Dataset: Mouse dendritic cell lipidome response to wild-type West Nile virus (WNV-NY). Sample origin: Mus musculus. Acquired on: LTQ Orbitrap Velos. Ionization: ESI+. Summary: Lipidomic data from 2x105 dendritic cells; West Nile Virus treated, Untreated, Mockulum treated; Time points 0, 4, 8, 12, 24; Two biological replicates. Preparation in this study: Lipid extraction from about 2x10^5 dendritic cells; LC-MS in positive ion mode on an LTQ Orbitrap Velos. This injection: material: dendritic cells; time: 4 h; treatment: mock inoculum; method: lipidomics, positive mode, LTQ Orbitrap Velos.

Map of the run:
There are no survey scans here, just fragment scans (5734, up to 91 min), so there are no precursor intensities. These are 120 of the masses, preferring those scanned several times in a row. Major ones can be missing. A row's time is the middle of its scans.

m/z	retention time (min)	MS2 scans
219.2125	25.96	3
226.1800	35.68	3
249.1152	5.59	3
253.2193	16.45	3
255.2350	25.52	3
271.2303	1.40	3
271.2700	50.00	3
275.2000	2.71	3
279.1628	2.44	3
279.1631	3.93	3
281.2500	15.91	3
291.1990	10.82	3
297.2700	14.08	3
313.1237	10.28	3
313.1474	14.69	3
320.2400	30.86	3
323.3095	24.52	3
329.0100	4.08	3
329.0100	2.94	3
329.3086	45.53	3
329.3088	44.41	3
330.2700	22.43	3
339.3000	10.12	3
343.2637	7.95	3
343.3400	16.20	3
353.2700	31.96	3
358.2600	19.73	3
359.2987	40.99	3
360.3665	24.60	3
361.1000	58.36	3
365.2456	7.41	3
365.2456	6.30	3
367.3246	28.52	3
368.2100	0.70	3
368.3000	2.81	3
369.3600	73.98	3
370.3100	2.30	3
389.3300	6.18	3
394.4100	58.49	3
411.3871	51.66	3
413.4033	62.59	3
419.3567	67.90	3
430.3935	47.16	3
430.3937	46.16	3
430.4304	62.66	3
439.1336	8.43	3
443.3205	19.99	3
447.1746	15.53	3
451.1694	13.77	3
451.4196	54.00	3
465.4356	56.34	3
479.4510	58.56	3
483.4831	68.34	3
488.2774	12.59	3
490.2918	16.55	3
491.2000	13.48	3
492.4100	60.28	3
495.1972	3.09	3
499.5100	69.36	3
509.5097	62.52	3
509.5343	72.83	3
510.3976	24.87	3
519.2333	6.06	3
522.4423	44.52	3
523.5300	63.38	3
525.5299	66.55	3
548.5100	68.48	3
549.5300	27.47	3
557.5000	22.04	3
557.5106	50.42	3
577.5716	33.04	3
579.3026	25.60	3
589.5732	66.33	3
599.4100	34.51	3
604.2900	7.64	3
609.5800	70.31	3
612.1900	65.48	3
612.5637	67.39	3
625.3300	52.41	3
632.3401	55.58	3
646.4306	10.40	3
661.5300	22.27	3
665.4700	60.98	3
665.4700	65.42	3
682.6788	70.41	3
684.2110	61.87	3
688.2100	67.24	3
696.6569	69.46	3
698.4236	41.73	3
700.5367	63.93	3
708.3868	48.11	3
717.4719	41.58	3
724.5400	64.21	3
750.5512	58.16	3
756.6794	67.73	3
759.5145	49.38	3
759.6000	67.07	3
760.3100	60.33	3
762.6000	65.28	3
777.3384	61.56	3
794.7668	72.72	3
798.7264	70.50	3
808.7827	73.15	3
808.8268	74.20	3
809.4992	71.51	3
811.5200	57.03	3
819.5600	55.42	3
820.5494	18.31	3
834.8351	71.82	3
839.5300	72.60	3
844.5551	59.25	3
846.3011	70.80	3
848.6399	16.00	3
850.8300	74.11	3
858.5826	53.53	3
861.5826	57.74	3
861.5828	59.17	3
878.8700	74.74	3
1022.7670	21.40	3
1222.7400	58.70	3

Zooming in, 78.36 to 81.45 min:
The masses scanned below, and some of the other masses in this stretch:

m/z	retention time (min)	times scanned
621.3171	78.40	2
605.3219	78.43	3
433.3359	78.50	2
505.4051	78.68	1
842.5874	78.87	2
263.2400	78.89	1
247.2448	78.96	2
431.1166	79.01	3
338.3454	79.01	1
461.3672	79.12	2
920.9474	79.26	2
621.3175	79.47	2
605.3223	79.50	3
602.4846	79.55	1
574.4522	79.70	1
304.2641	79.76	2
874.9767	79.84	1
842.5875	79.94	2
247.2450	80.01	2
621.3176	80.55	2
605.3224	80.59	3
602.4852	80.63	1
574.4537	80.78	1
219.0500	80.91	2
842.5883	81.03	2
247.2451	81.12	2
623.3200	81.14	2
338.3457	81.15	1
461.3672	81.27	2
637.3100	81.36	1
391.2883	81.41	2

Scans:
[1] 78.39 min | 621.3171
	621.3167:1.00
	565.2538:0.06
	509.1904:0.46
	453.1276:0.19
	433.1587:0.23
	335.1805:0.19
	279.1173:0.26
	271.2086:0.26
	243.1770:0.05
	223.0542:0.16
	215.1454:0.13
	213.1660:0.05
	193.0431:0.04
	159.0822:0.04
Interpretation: Likely formula C33H50O7P2 ([M+H]+, ion C33H51O7P2+). Confidence 0.96.
Peak assignments:
- 621.3167 C33H51O7P2+ precursor
- 565.2538 C29H43O7P2+ loss of C4H8
- 509.1904 C25H35O7P2+ loss of C8H16
- 453.1276 C21H27O7P2+ loss of C12H24
- 433.1587 C19H31O7P2+ loss of C14H20
- 279.1173 C15H20O3P+
- 271.2086 C19H27O+
- 243.1770 C17H23O+
- 223.0542 C11H12O3P+
- 215.1454 C15H19O+
- 213.1660 C16H21+
- 159.0822 C11H11O+

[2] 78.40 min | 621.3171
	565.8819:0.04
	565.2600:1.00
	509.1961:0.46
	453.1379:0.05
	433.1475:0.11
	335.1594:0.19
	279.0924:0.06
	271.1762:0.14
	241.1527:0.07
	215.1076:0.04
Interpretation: Ion formula C33H51O7P2+; adduct and structure open. A better scan would help confirm this.

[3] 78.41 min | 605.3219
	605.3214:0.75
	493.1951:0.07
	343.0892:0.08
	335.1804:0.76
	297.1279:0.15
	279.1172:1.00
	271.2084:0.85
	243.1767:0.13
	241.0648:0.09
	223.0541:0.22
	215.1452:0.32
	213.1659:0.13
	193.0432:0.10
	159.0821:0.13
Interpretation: Bis (2,4-di-tert-butylphenyl) pentaerythritol diphosphite, CC(C)(C)c1ccc(OP2OCC3(CO2)COP(Oc2ccc(C(C)(C)C)cc2C(C)(C)C)OC3)c(C(C)(C)C)c1 or a close isomer (C33H50O6P2, [M+H]+). Confidence 0.91.
Peak assignments:
- 605.3214 C33H51O6P2+ precursor
- 493.1951 C25H35O6P2+ loss of C8H16
- 343.0892 C15H21O5P2+
- 271.2084 C19H27O+
- 243.1767 C17H23O+
- 223.0541 C11H12O3P+
- 215.1452 C15H19O+
- 213.1659 C16H21+
- 159.0821 C11H11O+
Candidates for C33H50O6P2 [M+H]+, with the chance of each:
- Bis (2,4-di-tert-butylphenyl) pentaerythritol diphosphite, CC(C)(C)c1ccc(OP2OCC3(CO2)COP(Oc2ccc(C(C)(C)C)cc2C(C)(C)C)OC3)c(C(C)(C)C)c1, p=39%
- something else, p=61%

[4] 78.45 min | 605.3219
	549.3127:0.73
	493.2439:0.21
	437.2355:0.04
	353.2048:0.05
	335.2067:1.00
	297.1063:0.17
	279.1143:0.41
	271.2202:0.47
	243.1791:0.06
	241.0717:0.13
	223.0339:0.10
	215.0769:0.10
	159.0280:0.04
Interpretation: Likely Bis (2,4-di-tert-butylphenyl) pentaerythritol diphosphite, CC(C)(C)c1ccc(OP2OCC3(CO2)COP(Oc2ccc(C(C)(C)C)cc2C(C)(C)C)OC3)c(C(C)(C)C)c1 (C33H50O6P2, [M+H]+). Confidence 0.73. Class: Benzene and substituted derivatives. A better scan would help confirm this.
Peak assignments:
- 279.1143 C8H25O6P2+
Candidates for C33H50O6P2 [M+H]+, with the chance of each:
- Bis (2,4-di-tert-butylphenyl) pentaerythritol diphosphite, CC(C)(C)c1ccc(OP2OCC3(CO2)COP(Oc2ccc(C(C)(C)C)cc2C(C)(C)C)OC3)c(C(C)(C)C)c1, p=73%
- something else, p=27%

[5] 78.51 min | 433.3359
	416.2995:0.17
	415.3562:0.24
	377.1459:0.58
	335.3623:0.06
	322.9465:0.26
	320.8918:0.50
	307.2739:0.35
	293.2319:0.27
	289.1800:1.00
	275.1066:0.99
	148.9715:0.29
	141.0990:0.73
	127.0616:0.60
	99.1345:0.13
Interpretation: Best ion formula, uncertain: C27H45O4+. Some main peaks are unassigned, so the spectrum may be mixed.

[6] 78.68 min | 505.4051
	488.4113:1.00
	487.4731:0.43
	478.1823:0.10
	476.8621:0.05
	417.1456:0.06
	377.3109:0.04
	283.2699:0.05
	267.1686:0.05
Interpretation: Best ion formula, uncertain: C30H53N2O4+. Some main peaks are unassigned, so the spectrum may be mixed.

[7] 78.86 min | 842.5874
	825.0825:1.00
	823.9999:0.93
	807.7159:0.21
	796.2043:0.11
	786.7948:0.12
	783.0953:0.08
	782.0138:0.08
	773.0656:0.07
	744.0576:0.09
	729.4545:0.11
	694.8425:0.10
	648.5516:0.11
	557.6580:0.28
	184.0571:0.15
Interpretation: Best ion formula, uncertain: C50H76N5O6+. This ion alone may not settle the call.

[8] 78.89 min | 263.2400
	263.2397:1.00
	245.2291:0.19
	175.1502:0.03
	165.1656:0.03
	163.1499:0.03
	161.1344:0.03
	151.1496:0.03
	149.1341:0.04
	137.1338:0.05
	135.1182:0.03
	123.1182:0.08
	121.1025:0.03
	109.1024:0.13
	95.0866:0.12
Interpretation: Ion formula C18H31O+; adduct and structure open. Confidence 1.00. Class: Fatty Acyls.
Peak assignments:
- 263.2397 C18H31O+ precursor
- 245.2291 C18H29+ loss of H2O
- 175.1502 C13H19+ loss of C5H12O
- 165.1656 C12H21+ loss of C6H10O
- 163.1499 C12H19+ loss of C6H12O
- 161.1344 C12H17+ loss of C6H14O
- 151.1496 C11H19+ loss of C7H12O
- 149.1341 C11H17+ loss of C7H14O
- 137.1338 C10H17+ loss of C8H14O
- 135.1182 C10H15+ loss of C8H16O
- 123.1182 C9H15+ loss of C9H16O
- 121.1025 C9H13+ loss of C9H18O
- 109.1024 C8H13+ loss of C10H18O
- 95.0866 C7H11+ loss of C11H20O

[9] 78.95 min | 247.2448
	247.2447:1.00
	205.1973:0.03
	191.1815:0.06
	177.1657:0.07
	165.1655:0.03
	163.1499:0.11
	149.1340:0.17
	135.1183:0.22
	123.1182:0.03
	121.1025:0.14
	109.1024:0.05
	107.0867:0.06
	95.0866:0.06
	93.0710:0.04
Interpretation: Ion formula C18H31+; adduct and structure open. Confidence 1.00.
Peak assignments:
- 247.2447 C18H31+ precursor
- 205.1973 C15H25+ loss of C3H6
- 191.1815 C14H23+ loss of C4H8
- 177.1657 C13H21+ loss of C5H10
- 165.1655 C12H21+ loss of C6H10
- 163.1499 C12H19+ loss of C6H12
- 149.1340 C11H17+ loss of C7H14
- 135.1183 C10H15+ loss of C8H16
- 123.1182 C9H15+ loss of C9H16
- 121.1025 C9H13+ loss of C9H18
- 109.1024 C8H13+ loss of C10H18
- 107.0867 C8H11+ loss of C10H20
- 95.0866 C7H11+ loss of C11H20
- 93.0710 C7H9+ loss of C11H22

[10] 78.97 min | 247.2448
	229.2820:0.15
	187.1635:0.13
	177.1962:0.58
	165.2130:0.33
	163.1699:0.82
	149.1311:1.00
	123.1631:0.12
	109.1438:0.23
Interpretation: Ion formula C18H31+; adduct and structure open. A better scan would help confirm this. Some main peaks are unassigned, so the spectrum may be mixed.

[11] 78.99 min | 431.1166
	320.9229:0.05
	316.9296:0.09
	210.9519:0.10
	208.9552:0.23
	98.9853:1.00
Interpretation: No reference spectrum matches. Candidate ion formulas, none certain: C16H24NaO12+, score 0.19.

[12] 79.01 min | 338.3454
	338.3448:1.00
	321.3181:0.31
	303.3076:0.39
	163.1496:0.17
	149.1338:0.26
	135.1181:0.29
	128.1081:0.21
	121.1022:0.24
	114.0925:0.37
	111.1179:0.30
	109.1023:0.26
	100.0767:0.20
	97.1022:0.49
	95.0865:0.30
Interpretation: Likely formula C22H43NO ([M+H]+, ion C22H44NO+). Confidence 0.96.
Peak assignments:
- 338.3448 C22H44NO+ precursor
- 321.3181 C22H41O+ loss of NH3
- 303.3076 C22H39+ loss of H2O + NH3
- 163.1496 C12H19+
- 149.1338 C11H17+
- 135.1181 C10H15+
- 128.1081 C7H14NO+
- 121.1022 C9H13+
- 114.0925 C6H12NO+
- 111.1179 C8H15+
- 109.1023 C8H13+
- 100.0767 C5H10NO+
- 97.1022 C7H13+
- 95.0865 C7H11+

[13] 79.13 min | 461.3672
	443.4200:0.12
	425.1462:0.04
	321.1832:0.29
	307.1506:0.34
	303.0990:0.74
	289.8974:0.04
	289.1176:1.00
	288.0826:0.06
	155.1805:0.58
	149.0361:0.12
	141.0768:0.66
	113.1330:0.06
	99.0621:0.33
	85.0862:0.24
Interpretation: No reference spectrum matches. No confident formula. Fragments with one fitting formula: 155.1805 C11H23+, 113.1330 C8H17+.

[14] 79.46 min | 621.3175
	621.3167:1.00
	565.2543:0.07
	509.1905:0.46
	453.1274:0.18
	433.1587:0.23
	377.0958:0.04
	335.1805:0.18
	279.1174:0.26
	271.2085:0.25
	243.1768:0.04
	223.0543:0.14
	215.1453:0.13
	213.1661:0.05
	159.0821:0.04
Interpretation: Likely formula C33H50O7P2 ([M+H]+, ion C33H51O7P2+). Confidence 0.96. Class: Benzene and substituted derivatives.
Peak assignments:
- 621.3167 C33H51O7P2+ precursor
- 565.2543 C29H43O7P2+ loss of C4H8
- 509.1905 C25H35O7P2+ loss of C8H16
- 453.1274 C21H27O7P2+ loss of C12H24
- 433.1587 C19H31O7P2+ loss of C14H20
- 377.0958 C15H23O7P2+
- 279.1174 C15H20O3P+
- 271.2085 C19H27O+
- 243.1768 C17H23O+
- 223.0543 C11H12O3P+
- 215.1453 C15H19O+
- 213.1661 C16H21+
- 159.0821 C11H11O+

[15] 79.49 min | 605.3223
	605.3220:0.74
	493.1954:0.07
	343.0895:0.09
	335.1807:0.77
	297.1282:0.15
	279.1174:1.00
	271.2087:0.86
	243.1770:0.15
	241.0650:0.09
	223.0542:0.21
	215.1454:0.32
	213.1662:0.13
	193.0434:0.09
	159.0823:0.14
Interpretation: Bis (2,4-di-tert-butylphenyl) pentaerythritol diphosphite, CC(C)(C)c1ccc(OP2OCC3(CO2)COP(Oc2ccc(C(C)(C)C)cc2C(C)(C)C)OC3)c(C(C)(C)C)c1 or a close isomer (C33H50O6P2, [M+H]+). Confidence 0.91.
Peak assignments:
- 605.3220 C33H51O6P2+ precursor
- 493.1954 C25H35O6P2+ loss of C8H16
- 343.0895 C15H21O5P2+
- 279.1174 C15H20O3P+
- 271.2087 C19H27O+
- 243.1770 C17H23O+
- 223.0542 C11H12O3P+
- 215.1454 C15H19O+
- 213.1662 C16H21+
- 159.0823 C11H11O+
Candidates for C33H50O6P2 [M+H]+, with the chance of each:
- Bis (2,4-di-tert-butylphenyl) pentaerythritol diphosphite, CC(C)(C)c1ccc(OP2OCC3(CO2)COP(Oc2ccc(C(C)(C)C)cc2C(C)(C)C)OC3)c(C(C)(C)C)c1, p=39%
- something else, p=61%

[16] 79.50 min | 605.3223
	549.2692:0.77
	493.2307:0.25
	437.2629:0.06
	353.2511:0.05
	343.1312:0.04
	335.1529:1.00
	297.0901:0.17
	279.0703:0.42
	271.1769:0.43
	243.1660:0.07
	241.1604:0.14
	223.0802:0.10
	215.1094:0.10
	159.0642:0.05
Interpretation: Ion formula C33H51O6P2+; adduct and structure open. A better scan would help confirm this.

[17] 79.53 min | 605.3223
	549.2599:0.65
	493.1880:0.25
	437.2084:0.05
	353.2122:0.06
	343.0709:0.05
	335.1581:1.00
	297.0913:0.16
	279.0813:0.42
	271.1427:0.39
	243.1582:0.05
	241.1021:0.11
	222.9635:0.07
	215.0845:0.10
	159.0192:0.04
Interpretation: Likely Bis (2,4-di-tert-butylphenyl) pentaerythritol diphosphite, CC(C)(C)c1ccc(OP2OCC3(CO2)COP(Oc2ccc(C(C)(C)C)cc2C(C)(C)C)OC3)c(C(C)(C)C)c1 (C33H50O6P2, [M+H]+). A better scan would help confirm this. Confidence 0.73.
Peak assignments:
- 549.2599 C29H43O6P2+ loss of C4H8
- 437.2084 C23H35O4P2+ loss of C10H16O2
- 241.1021 C12H18O3P+
- 215.0845 C10H16O3P+
Candidates for C33H50O6P2 [M+H]+, with the chance of each:
- Bis (2,4-di-tert-butylphenyl) pentaerythritol diphosphite, CC(C)(C)c1ccc(OP2OCC3(CO2)COP(Oc2ccc(C(C)(C)C)cc2C(C)(C)C)OC3)c(C(C)(C)C)c1, p=73%
- something else, p=27%

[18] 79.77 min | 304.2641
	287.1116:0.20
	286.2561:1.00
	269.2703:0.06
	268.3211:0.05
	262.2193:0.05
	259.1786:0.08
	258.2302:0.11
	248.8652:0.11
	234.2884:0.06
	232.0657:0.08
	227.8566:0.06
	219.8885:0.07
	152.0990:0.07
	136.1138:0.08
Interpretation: Best ion formula, uncertain: C18H35NNaO+. This ion alone may not settle the call.

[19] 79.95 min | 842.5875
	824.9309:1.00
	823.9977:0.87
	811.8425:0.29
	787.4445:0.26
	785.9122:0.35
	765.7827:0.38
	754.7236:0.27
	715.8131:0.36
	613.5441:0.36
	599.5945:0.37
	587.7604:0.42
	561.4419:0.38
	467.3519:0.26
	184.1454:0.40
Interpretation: Best ion formula, uncertain: C50H76N5O6+. This ion alone may not settle the call.

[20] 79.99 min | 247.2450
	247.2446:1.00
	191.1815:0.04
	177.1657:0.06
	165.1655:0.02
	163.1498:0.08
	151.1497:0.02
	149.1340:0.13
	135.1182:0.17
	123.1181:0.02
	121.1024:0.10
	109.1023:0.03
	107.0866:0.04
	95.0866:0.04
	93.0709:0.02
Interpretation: Ion formula C18H31+; adduct and structure open. Confidence 1.00.
Peak assignments:
- 247.2446 C18H31+ precursor
- 191.1815 C14H23+ loss of C4H8
- 177.1657 C13H21+ loss of C5H10
- 165.1655 C12H21+ loss of C6H10
- 163.1498 C12H19+ loss of C6H12
- 151.1497 C11H19+ loss of C7H12
- 149.1340 C11H17+ loss of C7H14
- 135.1182 C10H15+ loss of C8H16
- 123.1181 C9H15+ loss of C9H16
- 121.1024 C9H13+ loss of C9H18
- 109.1023 C8H13+ loss of C10H18
- 107.0866 C8H11+ loss of C10H20
- 95.0866 C7H11+ loss of C11H20
- 93.0709 C7H9+ loss of C11H22

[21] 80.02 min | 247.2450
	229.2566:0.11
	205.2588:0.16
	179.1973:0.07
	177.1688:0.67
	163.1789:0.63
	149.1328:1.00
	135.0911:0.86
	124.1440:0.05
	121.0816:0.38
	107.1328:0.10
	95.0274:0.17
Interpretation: Ion formula C18H31+; adduct and structure open. A better scan would help confirm this. Some main peaks are unassigned, so the spectrum may be mixed.

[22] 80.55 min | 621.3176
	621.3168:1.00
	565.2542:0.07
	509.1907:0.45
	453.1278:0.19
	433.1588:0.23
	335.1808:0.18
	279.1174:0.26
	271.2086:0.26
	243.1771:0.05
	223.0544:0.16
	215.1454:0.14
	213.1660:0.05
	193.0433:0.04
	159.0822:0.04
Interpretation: Likely formula C33H50O7P2 ([M+H]+, ion C33H51O7P2+). Confidence 0.96.
Peak assignments:
- 621.3168 C33H51O7P2+ precursor
- 565.2542 C29H43O7P2+ loss of C4H8
- 509.1907 C25H35O7P2+ loss of C8H16
- 453.1278 C21H27O7P2+ loss of C12H24
- 433.1588 C19H31O7P2+ loss of C14H20
- 279.1174 C15H20O3P+
- 271.2086 C19H27O+
- 243.1771 C17H23O+
- 223.0544 C11H12O3P+
- 215.1454 C15H19O+
- 213.1660 C16H21+
- 159.0822 C11H11O+

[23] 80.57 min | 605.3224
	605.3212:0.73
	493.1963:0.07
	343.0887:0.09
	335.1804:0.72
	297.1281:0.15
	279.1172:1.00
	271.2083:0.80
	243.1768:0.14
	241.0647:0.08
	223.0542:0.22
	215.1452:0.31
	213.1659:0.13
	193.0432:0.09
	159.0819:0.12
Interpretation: Bis (2,4-di-tert-butylphenyl) pentaerythritol diphosphite, CC(C)(C)c1ccc(OP2OCC3(CO2)COP(Oc2ccc(C(C)(C)C)cc2C(C)(C)C)OC3)c(C(C)(C)C)c1 or a close isomer (C33H50O6P2, [M+H]+). Confidence 0.91.
Peak assignments:
- 605.3212 C33H51O6P2+ precursor
- 493.1963 C25H35O6P2+ loss of C8H16
- 343.0887 C15H21O5P2+
- 271.2083 C19H27O+
- 243.1768 C17H23O+
- 223.0542 C11H12O3P+
- 215.1452 C15H19O+
- 213.1659 C16H21+
- 159.0819 C11H11O+
Candidates for C33H50O6P2 [M+H]+, with the chance of each:
- Bis (2,4-di-tert-butylphenyl) pentaerythritol diphosphite, CC(C)(C)c1ccc(OP2OCC3(CO2)COP(Oc2ccc(C(C)(C)C)cc2C(C)(C)C)OC3)c(C(C)(C)C)c1, p=39%
- something else, p=61%

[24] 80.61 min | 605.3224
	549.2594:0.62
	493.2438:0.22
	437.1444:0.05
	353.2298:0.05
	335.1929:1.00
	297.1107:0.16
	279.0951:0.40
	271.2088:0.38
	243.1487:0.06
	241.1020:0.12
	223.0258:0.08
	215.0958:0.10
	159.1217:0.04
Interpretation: Likely Bis (2,4-di-tert-butylphenyl) pentaerythritol diphosphite, CC(C)(C)c1ccc(OP2OCC3(CO2)COP(Oc2ccc(C(C)(C)C)cc2C(C)(C)C)OC3)c(C(C)(C)C)c1 (C33H50O6P2, [M+H]+). A better scan would help confirm this. Confidence 0.71.
Peak assignments:
- 549.2594 C29H43O6P2+ loss of C4H8
- 353.2298 C20H34O3P+
- 335.1929 C16H33O3P2+
- 271.2088 C19H27O+
- 241.1020 C12H18O3P+
Candidates for C33H50O6P2 [M+H]+, with the chance of each:
- Bis (2,4-di-tert-butylphenyl) pentaerythritol diphosphite, CC(C)(C)c1ccc(OP2OCC3(CO2)COP(Oc2ccc(C(C)(C)C)cc2C(C)(C)C)OC3)c(C(C)(C)C)c1, p=71%
- something else, p=29%

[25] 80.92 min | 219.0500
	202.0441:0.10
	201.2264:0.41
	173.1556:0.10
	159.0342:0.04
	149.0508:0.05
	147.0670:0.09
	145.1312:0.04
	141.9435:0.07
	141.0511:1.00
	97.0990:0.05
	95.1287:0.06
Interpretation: Ion formula C12H11O2S+; adduct and structure open. A better scan would help confirm this. Some main peaks are unassigned, so the spectrum may be mixed.

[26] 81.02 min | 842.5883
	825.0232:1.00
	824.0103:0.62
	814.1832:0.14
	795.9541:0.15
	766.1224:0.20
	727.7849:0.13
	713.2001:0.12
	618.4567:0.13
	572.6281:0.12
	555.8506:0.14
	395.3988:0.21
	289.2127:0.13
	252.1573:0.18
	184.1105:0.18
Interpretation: Best ion formula, uncertain: C50H76N5O6+. This ion alone may not settle the call.

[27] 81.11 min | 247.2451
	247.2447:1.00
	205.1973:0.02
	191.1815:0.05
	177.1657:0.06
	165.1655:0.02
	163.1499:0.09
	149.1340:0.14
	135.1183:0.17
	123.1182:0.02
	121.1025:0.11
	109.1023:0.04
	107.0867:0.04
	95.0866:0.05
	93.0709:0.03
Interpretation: Ion formula C18H31+; adduct and structure open. Confidence 1.00.
Peak assignments:
- 247.2447 C18H31+ precursor
- 205.1973 C15H25+ loss of C3H6
- 191.1815 C14H23+ loss of C4H8
- 177.1657 C13H21+ loss of C5H10
- 165.1655 C12H21+ loss of C6H10
- 163.1499 C12H19+ loss of C6H12
- 149.1340 C11H17+ loss of C7H14
- 135.1183 C10H15+ loss of C8H16
- 123.1182 C9H15+ loss of C9H16
- 121.1025 C9H13+ loss of C9H18
- 109.1023 C8H13+ loss of C10H18
- 107.0867 C8H11+ loss of C10H20
- 95.0866 C7H11+ loss of C11H20
- 93.0709 C7H9+ loss of C11H22

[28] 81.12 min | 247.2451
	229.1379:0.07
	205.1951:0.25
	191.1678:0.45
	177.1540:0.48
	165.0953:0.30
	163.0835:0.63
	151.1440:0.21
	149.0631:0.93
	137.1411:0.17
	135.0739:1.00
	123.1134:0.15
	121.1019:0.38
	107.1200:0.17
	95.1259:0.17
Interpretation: Ion formula C18H31+; adduct and structure open. A better scan would help confirm this. Some main peaks are unassigned, so the spectrum may be mixed.

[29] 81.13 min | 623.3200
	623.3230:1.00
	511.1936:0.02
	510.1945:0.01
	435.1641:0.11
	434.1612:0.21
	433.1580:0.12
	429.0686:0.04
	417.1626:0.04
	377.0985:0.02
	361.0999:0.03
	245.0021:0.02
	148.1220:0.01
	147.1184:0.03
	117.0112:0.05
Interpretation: Best ion formula, uncertain: C33H51O7P2+. What was isolated is the M+2 isotope of that ion.

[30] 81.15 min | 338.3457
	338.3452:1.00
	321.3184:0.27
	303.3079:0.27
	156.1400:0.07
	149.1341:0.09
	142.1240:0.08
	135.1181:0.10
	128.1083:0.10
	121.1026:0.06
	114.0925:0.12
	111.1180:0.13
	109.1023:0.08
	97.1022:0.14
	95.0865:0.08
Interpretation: Likely formula C22H43NO ([M+H]+, ion C22H44NO+). Confidence 0.97.
Peak assignments:
- 338.3452 C22H44NO+ precursor
- 321.3184 C22H41O+ loss of NH3
- 303.3079 C22H39+ loss of H2O + NH3
- 156.1400 C9H18NO+ loss of C13H26
- 149.1341 C11H17+
- 142.1240 C8H16NO+ loss of C14H28
- 135.1181 C10H15+
- 128.1083 C7H14NO+
- 121.1026 C9H13+
- 114.0925 C6H12NO+
- 111.1180 C8H15+
- 109.1023 C8H13+
- 97.1022 C7H13+
- 95.0865 C7H11+

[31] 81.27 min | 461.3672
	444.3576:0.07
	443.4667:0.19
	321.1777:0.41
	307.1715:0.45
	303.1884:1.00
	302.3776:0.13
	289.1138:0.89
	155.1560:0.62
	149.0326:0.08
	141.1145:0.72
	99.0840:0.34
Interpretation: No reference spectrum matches. No confident formula. Fragments with one fitting formula: 155.1560 C9H19N2+, 141.1145 C6H13N4+.

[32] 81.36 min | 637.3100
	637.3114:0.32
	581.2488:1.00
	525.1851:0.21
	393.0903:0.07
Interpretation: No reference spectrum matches. Candidate ion formulas, none certain: C29H49O15+, score 0.45. Precursor loses C4H8 to 581.2488.

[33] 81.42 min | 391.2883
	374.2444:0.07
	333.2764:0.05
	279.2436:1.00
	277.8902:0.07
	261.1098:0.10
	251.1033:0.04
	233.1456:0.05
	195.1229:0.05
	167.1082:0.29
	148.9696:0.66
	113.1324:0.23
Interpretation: Best ion formula, uncertain: C24H39O4+. Some main peaks are unassigned, so the spectrum may be mixed.

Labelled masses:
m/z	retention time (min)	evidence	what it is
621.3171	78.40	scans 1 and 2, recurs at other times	probably C33H50O7P2 [M+H]+ (perhaps background, or a peak's tail)
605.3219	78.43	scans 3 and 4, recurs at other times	Bis (2,4-di-tert-butylphenyl) pentaerythritol diphosphite or an isomer, C33H50O6P2 [M+H]+, usually a lab contaminant (perhaps background, or a peak's tail)
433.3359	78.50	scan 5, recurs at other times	tentatively C27H45O4+ (the spectrum may be mixed) (perhaps background, or a peak's tail)
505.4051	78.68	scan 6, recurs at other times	tentatively C30H53N2O4+ (the spectrum may be mixed) (perhaps background, or a peak's tail)
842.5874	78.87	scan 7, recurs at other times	tentatively C50H76N5O6+ (perhaps background, or a peak's tail)
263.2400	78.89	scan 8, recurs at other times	C18H31O+ (perhaps background, or a peak's tail)
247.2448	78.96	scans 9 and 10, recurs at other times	C18H31+ (perhaps background, or a peak's tail)
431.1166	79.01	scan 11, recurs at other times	not assigned (perhaps background, or a peak's tail)
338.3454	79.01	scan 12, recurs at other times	probably C22H43NO [M+H]+ (perhaps background, or a peak's tail)
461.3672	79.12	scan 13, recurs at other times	not assigned (perhaps background, or a peak's tail)
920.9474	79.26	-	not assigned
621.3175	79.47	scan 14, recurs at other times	probably C33H50O7P2 [M+H]+ (perhaps background, or a peak's tail)
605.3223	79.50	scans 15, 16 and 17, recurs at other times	Bis (2,4-di-tert-butylphenyl) pentaerythritol diphosphite or an isomer, C33H50O6P2 [M+H]+, usually a lab contaminant (perhaps background, or a peak's tail)
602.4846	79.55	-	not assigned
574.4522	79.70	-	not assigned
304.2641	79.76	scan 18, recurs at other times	tentatively C18H35NNaO+ (perhaps background, or a peak's tail)
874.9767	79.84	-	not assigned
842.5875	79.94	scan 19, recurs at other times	tentatively C50H76N5O6+ (perhaps background, or a peak's tail)
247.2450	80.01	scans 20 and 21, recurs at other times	C18H31+ (perhaps background, or a peak's tail)
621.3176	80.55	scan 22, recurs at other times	probably C33H50O7P2 [M+H]+ (perhaps background, or a peak's tail)
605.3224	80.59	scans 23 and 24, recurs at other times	Bis (2,4-di-tert-butylphenyl) pentaerythritol diphosphite or an isomer, C33H50O6P2 [M+H]+, usually a lab contaminant (perhaps background, or a peak's tail)
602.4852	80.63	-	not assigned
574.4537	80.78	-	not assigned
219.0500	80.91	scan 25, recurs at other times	probably C12H11O2S+ (the spectrum may be mixed) (perhaps background, or a peak's tail)
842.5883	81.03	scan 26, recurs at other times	tentatively C50H76N5O6+ (perhaps background, or a peak's tail)
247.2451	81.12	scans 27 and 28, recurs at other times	C18H31+ (perhaps background, or a peak's tail)
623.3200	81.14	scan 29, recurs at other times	perhaps an isotope peak of C33H51O7P2+ (perhaps background, or a peak's tail)
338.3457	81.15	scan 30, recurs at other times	probably C22H43NO [M+H]+ (perhaps background, or a peak's tail)
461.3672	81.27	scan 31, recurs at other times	not assigned (perhaps background, or a peak's tail)
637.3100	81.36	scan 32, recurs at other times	not assigned (perhaps background, or a peak's tail)
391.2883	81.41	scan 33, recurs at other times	tentatively C24H39O4+ (the spectrum may be mixed) (perhaps background, or a peak's tail)